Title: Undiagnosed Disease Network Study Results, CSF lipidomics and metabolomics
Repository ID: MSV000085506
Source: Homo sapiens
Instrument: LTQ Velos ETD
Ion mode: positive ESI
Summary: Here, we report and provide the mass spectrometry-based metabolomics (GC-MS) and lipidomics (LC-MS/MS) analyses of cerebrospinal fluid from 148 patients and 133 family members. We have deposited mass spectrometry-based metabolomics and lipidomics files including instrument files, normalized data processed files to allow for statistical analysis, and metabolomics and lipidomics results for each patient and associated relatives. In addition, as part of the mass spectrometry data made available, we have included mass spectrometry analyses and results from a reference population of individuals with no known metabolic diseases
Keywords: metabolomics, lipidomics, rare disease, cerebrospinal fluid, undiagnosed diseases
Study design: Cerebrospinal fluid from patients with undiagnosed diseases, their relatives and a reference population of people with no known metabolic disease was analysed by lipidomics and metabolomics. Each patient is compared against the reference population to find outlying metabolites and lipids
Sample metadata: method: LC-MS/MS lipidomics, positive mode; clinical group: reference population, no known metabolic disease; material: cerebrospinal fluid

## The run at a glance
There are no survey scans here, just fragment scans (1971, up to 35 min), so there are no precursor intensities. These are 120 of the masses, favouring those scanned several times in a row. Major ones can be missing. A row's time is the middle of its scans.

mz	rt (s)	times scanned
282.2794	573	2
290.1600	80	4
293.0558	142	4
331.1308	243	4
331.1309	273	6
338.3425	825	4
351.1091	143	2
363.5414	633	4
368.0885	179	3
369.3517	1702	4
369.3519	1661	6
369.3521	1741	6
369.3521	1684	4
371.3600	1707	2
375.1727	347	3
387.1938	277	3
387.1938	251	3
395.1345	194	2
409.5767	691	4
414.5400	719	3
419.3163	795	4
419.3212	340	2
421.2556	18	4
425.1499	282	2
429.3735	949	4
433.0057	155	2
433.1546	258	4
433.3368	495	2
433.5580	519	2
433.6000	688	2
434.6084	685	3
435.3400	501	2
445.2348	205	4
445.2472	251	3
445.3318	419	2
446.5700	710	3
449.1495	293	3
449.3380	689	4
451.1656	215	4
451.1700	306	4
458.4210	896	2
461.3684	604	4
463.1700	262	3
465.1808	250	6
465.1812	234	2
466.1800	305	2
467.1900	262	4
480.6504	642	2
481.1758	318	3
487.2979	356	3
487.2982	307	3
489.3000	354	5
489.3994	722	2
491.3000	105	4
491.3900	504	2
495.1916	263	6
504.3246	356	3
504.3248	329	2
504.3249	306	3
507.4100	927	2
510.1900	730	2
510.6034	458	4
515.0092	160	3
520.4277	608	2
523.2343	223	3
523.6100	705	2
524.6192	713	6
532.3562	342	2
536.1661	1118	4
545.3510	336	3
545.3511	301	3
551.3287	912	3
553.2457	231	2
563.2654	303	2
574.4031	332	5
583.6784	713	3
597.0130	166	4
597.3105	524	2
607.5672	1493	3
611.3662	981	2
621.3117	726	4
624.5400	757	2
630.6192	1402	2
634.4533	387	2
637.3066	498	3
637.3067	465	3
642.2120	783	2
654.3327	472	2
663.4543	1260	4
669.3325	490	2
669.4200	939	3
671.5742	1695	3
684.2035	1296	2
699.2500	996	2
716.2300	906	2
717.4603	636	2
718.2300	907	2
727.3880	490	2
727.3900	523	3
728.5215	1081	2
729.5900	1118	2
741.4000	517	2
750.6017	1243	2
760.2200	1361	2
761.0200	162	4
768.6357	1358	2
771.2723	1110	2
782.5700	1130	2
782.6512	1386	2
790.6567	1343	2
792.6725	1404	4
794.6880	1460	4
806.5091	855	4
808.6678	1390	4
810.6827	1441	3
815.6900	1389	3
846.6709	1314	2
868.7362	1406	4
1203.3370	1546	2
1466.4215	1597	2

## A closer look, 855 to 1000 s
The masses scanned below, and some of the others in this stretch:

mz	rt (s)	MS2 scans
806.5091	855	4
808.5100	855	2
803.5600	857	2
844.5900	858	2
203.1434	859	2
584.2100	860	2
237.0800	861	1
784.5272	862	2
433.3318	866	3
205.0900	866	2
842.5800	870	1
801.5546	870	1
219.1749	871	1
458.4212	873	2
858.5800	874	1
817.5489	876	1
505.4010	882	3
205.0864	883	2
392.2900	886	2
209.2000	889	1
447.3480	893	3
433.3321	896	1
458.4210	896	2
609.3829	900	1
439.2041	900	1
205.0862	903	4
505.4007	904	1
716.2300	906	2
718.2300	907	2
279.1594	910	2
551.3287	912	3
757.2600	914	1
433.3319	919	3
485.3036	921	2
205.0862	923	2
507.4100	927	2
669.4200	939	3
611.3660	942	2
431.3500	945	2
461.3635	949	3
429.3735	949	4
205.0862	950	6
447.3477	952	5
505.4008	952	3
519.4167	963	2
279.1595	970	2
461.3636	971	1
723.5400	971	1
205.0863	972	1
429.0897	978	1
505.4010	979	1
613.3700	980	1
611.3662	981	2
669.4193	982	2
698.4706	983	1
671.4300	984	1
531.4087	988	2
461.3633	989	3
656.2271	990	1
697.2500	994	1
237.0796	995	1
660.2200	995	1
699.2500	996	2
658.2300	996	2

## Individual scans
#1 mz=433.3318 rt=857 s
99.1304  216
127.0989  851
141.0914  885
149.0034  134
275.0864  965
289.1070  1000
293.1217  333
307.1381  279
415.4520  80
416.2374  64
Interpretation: Tentative composition C27H45O4+. A better scan would help confirm this. Much of the strong signal is not assigned to this ion.

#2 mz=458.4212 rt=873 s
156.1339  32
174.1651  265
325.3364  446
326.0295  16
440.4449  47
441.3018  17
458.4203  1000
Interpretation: The ion is C27H56NO4+. A better scan would help confirm this.

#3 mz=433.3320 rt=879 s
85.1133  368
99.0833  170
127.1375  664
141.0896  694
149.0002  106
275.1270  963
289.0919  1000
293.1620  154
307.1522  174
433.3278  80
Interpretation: The ion is C27H45O4+. A better scan would help confirm this. Much of the strong signal is not assigned to this ion.

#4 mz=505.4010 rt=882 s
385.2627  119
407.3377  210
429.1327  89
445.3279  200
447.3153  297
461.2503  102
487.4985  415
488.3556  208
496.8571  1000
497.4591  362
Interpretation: Tentative composition C30H53N2O4+. A better scan would help confirm this. Much of the strong signal is not assigned to this ion.

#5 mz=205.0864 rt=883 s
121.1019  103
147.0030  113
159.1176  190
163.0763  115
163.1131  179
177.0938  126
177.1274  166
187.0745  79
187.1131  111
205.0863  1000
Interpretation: Neutral losses: C2H2O to 163.0763. Tentative composition C12H13O3+. A better scan would help confirm this.

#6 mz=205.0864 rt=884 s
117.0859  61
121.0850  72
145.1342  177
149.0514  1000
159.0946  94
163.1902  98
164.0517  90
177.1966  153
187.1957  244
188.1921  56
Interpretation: The ion is C12H13O3+. A better scan would help confirm this. Much of the strong signal is not assigned to this ion.

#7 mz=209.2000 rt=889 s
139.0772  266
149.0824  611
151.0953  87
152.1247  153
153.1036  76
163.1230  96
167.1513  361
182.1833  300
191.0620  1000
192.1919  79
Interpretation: Not annotated.

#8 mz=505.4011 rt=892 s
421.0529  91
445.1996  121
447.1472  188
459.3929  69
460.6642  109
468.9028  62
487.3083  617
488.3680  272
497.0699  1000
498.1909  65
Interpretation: Tentative composition C30H53N2O4+. A better scan would help confirm this. Much of the strong signal is not assigned to this ion.

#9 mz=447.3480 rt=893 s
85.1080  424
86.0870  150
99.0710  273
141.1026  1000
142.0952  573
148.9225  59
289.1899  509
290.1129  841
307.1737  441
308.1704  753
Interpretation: Tentative composition C28H47O4+. A better scan would help confirm this. Much of the strong signal is not assigned to this ion.

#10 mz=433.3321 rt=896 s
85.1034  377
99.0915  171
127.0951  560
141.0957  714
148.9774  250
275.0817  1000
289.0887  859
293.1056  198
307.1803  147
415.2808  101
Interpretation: The ion is C27H45O4+. A better scan would help confirm this. Much of the strong signal is not assigned to this ion.

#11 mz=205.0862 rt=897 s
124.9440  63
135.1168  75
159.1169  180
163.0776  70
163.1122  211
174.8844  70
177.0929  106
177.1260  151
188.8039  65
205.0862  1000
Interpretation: Tentative composition C12H13O3+. A better scan would help confirm this.

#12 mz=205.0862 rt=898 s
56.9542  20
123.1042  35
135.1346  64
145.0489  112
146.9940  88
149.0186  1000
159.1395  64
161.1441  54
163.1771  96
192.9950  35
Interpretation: Tentative composition C12H13O3+. A better scan would help confirm this. Much of the strong signal is not assigned to this ion.

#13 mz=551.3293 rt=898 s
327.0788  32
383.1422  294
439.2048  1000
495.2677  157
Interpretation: Neutral losses: C4H8 to 495.2677. Peaks explained: 439.2048 C26H32O4P+, 383.1422 C22H24O4P+. [M+H]+ of C34H47O4P; best candidate, uncertain: bis(2,4-ditert-butylphenyl) phenyl phosphate, CC(C)(C)c1ccc(OP(=O)(Oc2ccccc2)Oc2ccc(C(C)(C)C)cc2C(C)(C)C)c(C(C)(C)C)c1. Confidence 0.55.
Candidates for C34H47O4P [M+H]+, with the chance of each:
bis(2,4-ditert-butylphenyl) phenyl phosphate, CC(C)(C)c1ccc(OP(=O)(Oc2ccccc2)Oc2ccc(C(C)(C)C)cc2C(C)(C)C)c(C(C)(C)C)c1 0.55
other 0.45

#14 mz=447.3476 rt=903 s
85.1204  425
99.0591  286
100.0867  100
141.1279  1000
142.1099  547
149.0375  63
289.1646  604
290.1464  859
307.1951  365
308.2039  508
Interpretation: Tentative composition C28H47O4+. Much of the strong signal is not assigned to this ion.

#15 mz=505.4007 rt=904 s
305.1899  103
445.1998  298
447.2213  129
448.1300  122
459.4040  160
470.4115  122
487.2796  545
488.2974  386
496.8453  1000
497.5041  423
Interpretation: Tentative composition C30H53N2O4+. A better scan would help confirm this. Much of the strong signal is not assigned to this ion.

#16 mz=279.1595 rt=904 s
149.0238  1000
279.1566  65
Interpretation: Tentatively Dibutyl phthalate, CCCCOC(=O)c1ccccc1C(=O)OCCCC or a related isomer (C16H22O4, [M+H]+). Confidence 0.52. Likely class: Benzene and substituted derivatives.

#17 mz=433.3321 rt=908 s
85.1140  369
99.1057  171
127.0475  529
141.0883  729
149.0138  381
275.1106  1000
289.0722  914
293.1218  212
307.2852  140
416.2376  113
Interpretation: Tentative composition C27H45O4+. A better scan would help confirm this. Much of the strong signal is not assigned to this ion.

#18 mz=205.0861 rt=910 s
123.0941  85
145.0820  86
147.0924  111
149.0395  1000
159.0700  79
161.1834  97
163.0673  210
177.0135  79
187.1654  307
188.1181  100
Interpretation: The ion is C12H13O3+.

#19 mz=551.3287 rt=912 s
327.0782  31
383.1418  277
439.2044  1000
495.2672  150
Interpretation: Neutral losses: C4H8 to 495.2672. Assigned product ions: 495.2672 C30H40O4P+, 439.2044 C26H32O4P+, 383.1418 C22H24O4P+. [M+H]+ of C34H47O4P; best candidate, uncertain: bis(2,4-ditert-butylphenyl) phenyl phosphate, CC(C)(C)c1ccc(OP(=O)(Oc2ccccc2)Oc2ccc(C(C)(C)C)cc2C(C)(C)C)c(C(C)(C)C)c1. Confidence 0.55.
Candidates for C34H47O4P [M+H]+, with the chance of each:
bis(2,4-ditert-butylphenyl) phenyl phosphate, CC(C)(C)c1ccc(OP(=O)(Oc2ccccc2)Oc2ccc(C(C)(C)C)cc2C(C)(C)C)c(C(C)(C)C)c1 0.55
other 0.45

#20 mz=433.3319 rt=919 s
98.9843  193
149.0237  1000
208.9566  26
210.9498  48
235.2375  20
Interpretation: Tentative composition C27H45O4+. Confidence 0.58.
Candidates for C27H44O4 [M+H]+, with the chance of each:
2-O-decyl 1-O-nonyl benzene-1,2-dicarboxylate, CCCCCCCCCCOC(=O)c1ccccc1C(=O)OCCCCCCCCC 0.16
other 0.84

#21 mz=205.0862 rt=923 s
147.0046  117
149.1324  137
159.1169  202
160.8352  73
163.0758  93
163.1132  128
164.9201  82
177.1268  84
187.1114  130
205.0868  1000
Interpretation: Neutral losses: C2H2O to 163.0758. Tentative composition C12H13O3+. A better scan would help confirm this.

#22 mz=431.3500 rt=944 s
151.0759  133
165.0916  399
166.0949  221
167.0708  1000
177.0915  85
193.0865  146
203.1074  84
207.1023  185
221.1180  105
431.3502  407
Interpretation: Tentative formulas, best first: C23H47N2O5+ 0.71; C26H48NaO3+ 0.11. The first would be C23H46N2O5 as [M+H]+. Assuming C23H47N2O5+: fragment formulas: 167.0708 C9H11O3+, 165.0916 C10H13O2+.

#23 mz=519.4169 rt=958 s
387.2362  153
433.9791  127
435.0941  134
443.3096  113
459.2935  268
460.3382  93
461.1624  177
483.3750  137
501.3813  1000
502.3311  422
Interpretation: Tentative composition C31H55N2O4+. A better scan would help confirm this.

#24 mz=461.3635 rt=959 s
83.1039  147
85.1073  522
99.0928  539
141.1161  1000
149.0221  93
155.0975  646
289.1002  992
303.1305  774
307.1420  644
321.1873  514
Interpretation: The ion is C29H49O4+. A better scan would help confirm this. Much of the strong signal is not assigned to this ion.

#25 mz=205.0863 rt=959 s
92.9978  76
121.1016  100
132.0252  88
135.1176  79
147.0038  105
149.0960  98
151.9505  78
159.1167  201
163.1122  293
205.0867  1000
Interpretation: Tentative composition C12H13O3+. A better scan would help confirm this.

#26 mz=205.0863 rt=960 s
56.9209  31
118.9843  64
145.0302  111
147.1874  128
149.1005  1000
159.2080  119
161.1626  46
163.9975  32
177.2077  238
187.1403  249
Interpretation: Tentative composition C12H13O3+. A better scan would help confirm this. Much of the strong signal is not assigned to this ion.

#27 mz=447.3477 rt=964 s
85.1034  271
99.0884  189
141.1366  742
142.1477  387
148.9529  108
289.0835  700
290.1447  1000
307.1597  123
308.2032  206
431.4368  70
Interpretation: Tentative composition C28H47O4+. A better scan would help confirm this. Much of the strong signal is not assigned to this ion.

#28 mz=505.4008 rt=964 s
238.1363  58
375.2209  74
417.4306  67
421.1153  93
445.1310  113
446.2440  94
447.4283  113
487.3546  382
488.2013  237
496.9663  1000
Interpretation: Tentative composition C30H53N2O4+. A better scan would help confirm this. Much of the strong signal is not assigned to this ion.

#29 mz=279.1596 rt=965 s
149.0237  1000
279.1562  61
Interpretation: C16H23O4+; most likely C16H22O4 as [M+H]+. No structure assigned. Confidence 0.84.
Candidates for C16H22O4 [M+H]+, with the chance of each:
Dibutyl phthalate, CCCCOC(=O)c1ccccc1C(=O)OCCCC 0.34
Diisobutyl phthalate, CC(C)COC(=O)c1ccccc1C(=O)OCC(C)C 0.05
Octyl hydrogen phthalate, CCCCCCCCOC(=O)c1ccccc1C(=O)O 0.05
other 0.56

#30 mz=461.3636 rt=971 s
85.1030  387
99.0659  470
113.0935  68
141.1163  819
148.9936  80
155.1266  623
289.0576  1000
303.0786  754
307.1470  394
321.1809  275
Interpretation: The ion is C29H49O4+. A better scan would help confirm this. Much of the strong signal is not assigned to this ion.

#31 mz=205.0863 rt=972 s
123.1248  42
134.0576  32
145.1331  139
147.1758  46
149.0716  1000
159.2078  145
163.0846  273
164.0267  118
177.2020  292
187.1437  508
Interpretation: Tentative composition C12H13O3+. A better scan would help confirm this. Much of the strong signal is not assigned to this ion.

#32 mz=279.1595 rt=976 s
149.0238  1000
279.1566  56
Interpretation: C16H23O4+; most likely C16H22O4 as [M+H]+. No structure assigned. Confidence 0.84.
Candidates for C16H22O4 [M+H]+, with the chance of each:
Dibutyl phthalate, CCCCOC(=O)c1ccccc1C(=O)OCCCC 0.34
Octyl hydrogen phthalate, CCCCCCCCOC(=O)c1ccccc1C(=O)O 0.07
Diisobutyl phthalate, CC(C)COC(=O)c1ccccc1C(=O)OCC(C)C 0.07
other 0.52

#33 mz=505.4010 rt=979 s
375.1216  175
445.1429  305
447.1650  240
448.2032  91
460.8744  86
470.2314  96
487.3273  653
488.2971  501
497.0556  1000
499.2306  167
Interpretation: Tentative composition C30H53N2O4+. A better scan would help confirm this. Much of the strong signal is not assigned to this ion.

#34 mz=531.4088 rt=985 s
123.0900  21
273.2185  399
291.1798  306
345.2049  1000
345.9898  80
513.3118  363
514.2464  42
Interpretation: Tentative composition C30H59O5S+. A better scan would help confirm this. Much of the strong signal is not assigned to this ion.

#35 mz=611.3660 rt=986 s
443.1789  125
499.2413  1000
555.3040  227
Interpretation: Neutral losses: C4H8 to 555.3040. Assigned ions: 555.3040 C36H44O3P+, 499.2413 C32H36O3P+. Tentative composition C40H52O3P+. Confidence 0.66.
Candidates for C40H51O3P [M+H]+, with the chance of each:
CC(C)(C)c1ccc(OP(Oc2ccc(-c3ccccc3)cc2)Oc2ccc(C(C)(C)C)cc2C(C)(C)C)c(C(C)(C)C)c1 (in silico) 0.10
other 0.90

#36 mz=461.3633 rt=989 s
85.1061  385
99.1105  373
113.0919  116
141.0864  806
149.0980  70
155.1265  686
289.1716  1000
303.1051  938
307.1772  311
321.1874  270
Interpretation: The ion is C29H49O4+. A better scan would help confirm this. Much of the strong signal is not assigned to this ion.

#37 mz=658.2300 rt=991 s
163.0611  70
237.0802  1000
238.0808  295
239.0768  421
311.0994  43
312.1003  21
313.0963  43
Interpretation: Tentative formulas, best first: C34H38ClN3NaO7+ 0.10.

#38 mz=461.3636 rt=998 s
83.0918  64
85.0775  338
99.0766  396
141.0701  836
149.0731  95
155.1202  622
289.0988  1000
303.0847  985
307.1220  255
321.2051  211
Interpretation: The ion is C29H49O4+. A better scan would help confirm this. Much of the strong signal is not assigned to this ion.

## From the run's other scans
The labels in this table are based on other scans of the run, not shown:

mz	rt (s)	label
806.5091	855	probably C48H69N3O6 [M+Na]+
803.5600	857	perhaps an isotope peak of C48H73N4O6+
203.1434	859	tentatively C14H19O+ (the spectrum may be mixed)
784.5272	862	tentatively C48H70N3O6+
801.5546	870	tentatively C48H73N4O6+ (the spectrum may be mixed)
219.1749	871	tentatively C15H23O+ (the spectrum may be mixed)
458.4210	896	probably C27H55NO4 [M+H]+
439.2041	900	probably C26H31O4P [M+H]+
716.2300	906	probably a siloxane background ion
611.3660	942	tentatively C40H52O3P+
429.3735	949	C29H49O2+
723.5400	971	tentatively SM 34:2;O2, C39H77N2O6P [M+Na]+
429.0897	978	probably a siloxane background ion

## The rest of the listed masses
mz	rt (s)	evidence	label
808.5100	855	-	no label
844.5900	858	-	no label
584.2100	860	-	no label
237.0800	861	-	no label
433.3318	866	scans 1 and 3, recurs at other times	tentatively C27H45O4+ (the spectrum may be mixed) (perhaps background, or a peak's tail)
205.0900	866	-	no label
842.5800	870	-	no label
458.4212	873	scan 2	probably C27H56NO4+
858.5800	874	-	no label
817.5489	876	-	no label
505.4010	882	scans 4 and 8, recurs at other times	tentatively C30H53N2O4+ (the spectrum may be mixed) (perhaps background, or a peak's tail)
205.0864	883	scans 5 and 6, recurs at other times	tentatively C12H13O3+ (perhaps background, or a peak's tail)
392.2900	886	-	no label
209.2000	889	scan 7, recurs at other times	no label (perhaps background, or a peak's tail)
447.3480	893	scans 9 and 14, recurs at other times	tentatively C28H47O4+ (the spectrum may be mixed) (perhaps background, or a peak's tail)
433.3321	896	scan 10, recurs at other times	probably C27H45O4+ (the spectrum may be mixed) (perhaps background, or a peak's tail)
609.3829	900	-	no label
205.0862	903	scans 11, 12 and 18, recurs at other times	tentatively C12H13O3+ (perhaps background, or a peak's tail)
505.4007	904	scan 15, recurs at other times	tentatively C30H53N2O4+ (the spectrum may be mixed) (perhaps background, or a peak's tail)
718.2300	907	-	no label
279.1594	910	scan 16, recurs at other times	tentatively Dibutyl phthalate or an isomer, C16H22O4 [M+H]+, usually a lab contaminant (perhaps background, or a peak's tail)
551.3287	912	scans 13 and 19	tentatively bis(2,4-ditert-butylphenyl) phenyl phosphate, C34H47O4P [M+H]+, usually a lab contaminant
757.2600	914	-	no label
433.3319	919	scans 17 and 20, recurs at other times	tentatively C27H45O4+ (the spectrum may be mixed) (perhaps background, or a peak's tail)
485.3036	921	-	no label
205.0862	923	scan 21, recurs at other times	tentatively C12H13O3+ (perhaps background, or a peak's tail)
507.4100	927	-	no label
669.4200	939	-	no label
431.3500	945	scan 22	no label
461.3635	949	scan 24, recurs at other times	probably C29H49O4+ (the spectrum may be mixed) (perhaps background, or a peak's tail)
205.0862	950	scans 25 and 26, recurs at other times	tentatively C12H13O3+ (perhaps background, or a peak's tail)
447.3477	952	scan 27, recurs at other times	tentatively C28H47O4+ (the spectrum may be mixed) (perhaps background, or a peak's tail)
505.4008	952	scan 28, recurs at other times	tentatively C30H53N2O4+ (the spectrum may be mixed) (perhaps background, or a peak's tail)
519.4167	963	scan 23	tentatively C31H55N2O4+
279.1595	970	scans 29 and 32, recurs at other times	probably C16H22O4 [M+H]+ (perhaps background, or a peak's tail)
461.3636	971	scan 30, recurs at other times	probably C29H49O4+ (the spectrum may be mixed) (perhaps background, or a peak's tail)
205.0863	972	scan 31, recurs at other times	tentatively C12H13O3+ (the spectrum may be mixed) (perhaps background, or a peak's tail)
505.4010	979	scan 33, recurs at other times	tentatively C30H53N2O4+ (the spectrum may be mixed) (perhaps background, or a peak's tail)
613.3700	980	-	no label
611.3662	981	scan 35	tentatively C40H52O3P+
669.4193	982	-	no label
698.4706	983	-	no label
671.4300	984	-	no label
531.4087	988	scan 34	tentatively C30H59O5S+ (the spectrum may be mixed)
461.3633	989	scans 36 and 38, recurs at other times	probably C29H49O4+ (the spectrum may be mixed) (perhaps background, or a peak's tail)
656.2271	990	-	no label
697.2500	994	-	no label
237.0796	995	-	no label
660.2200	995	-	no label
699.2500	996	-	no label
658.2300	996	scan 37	no label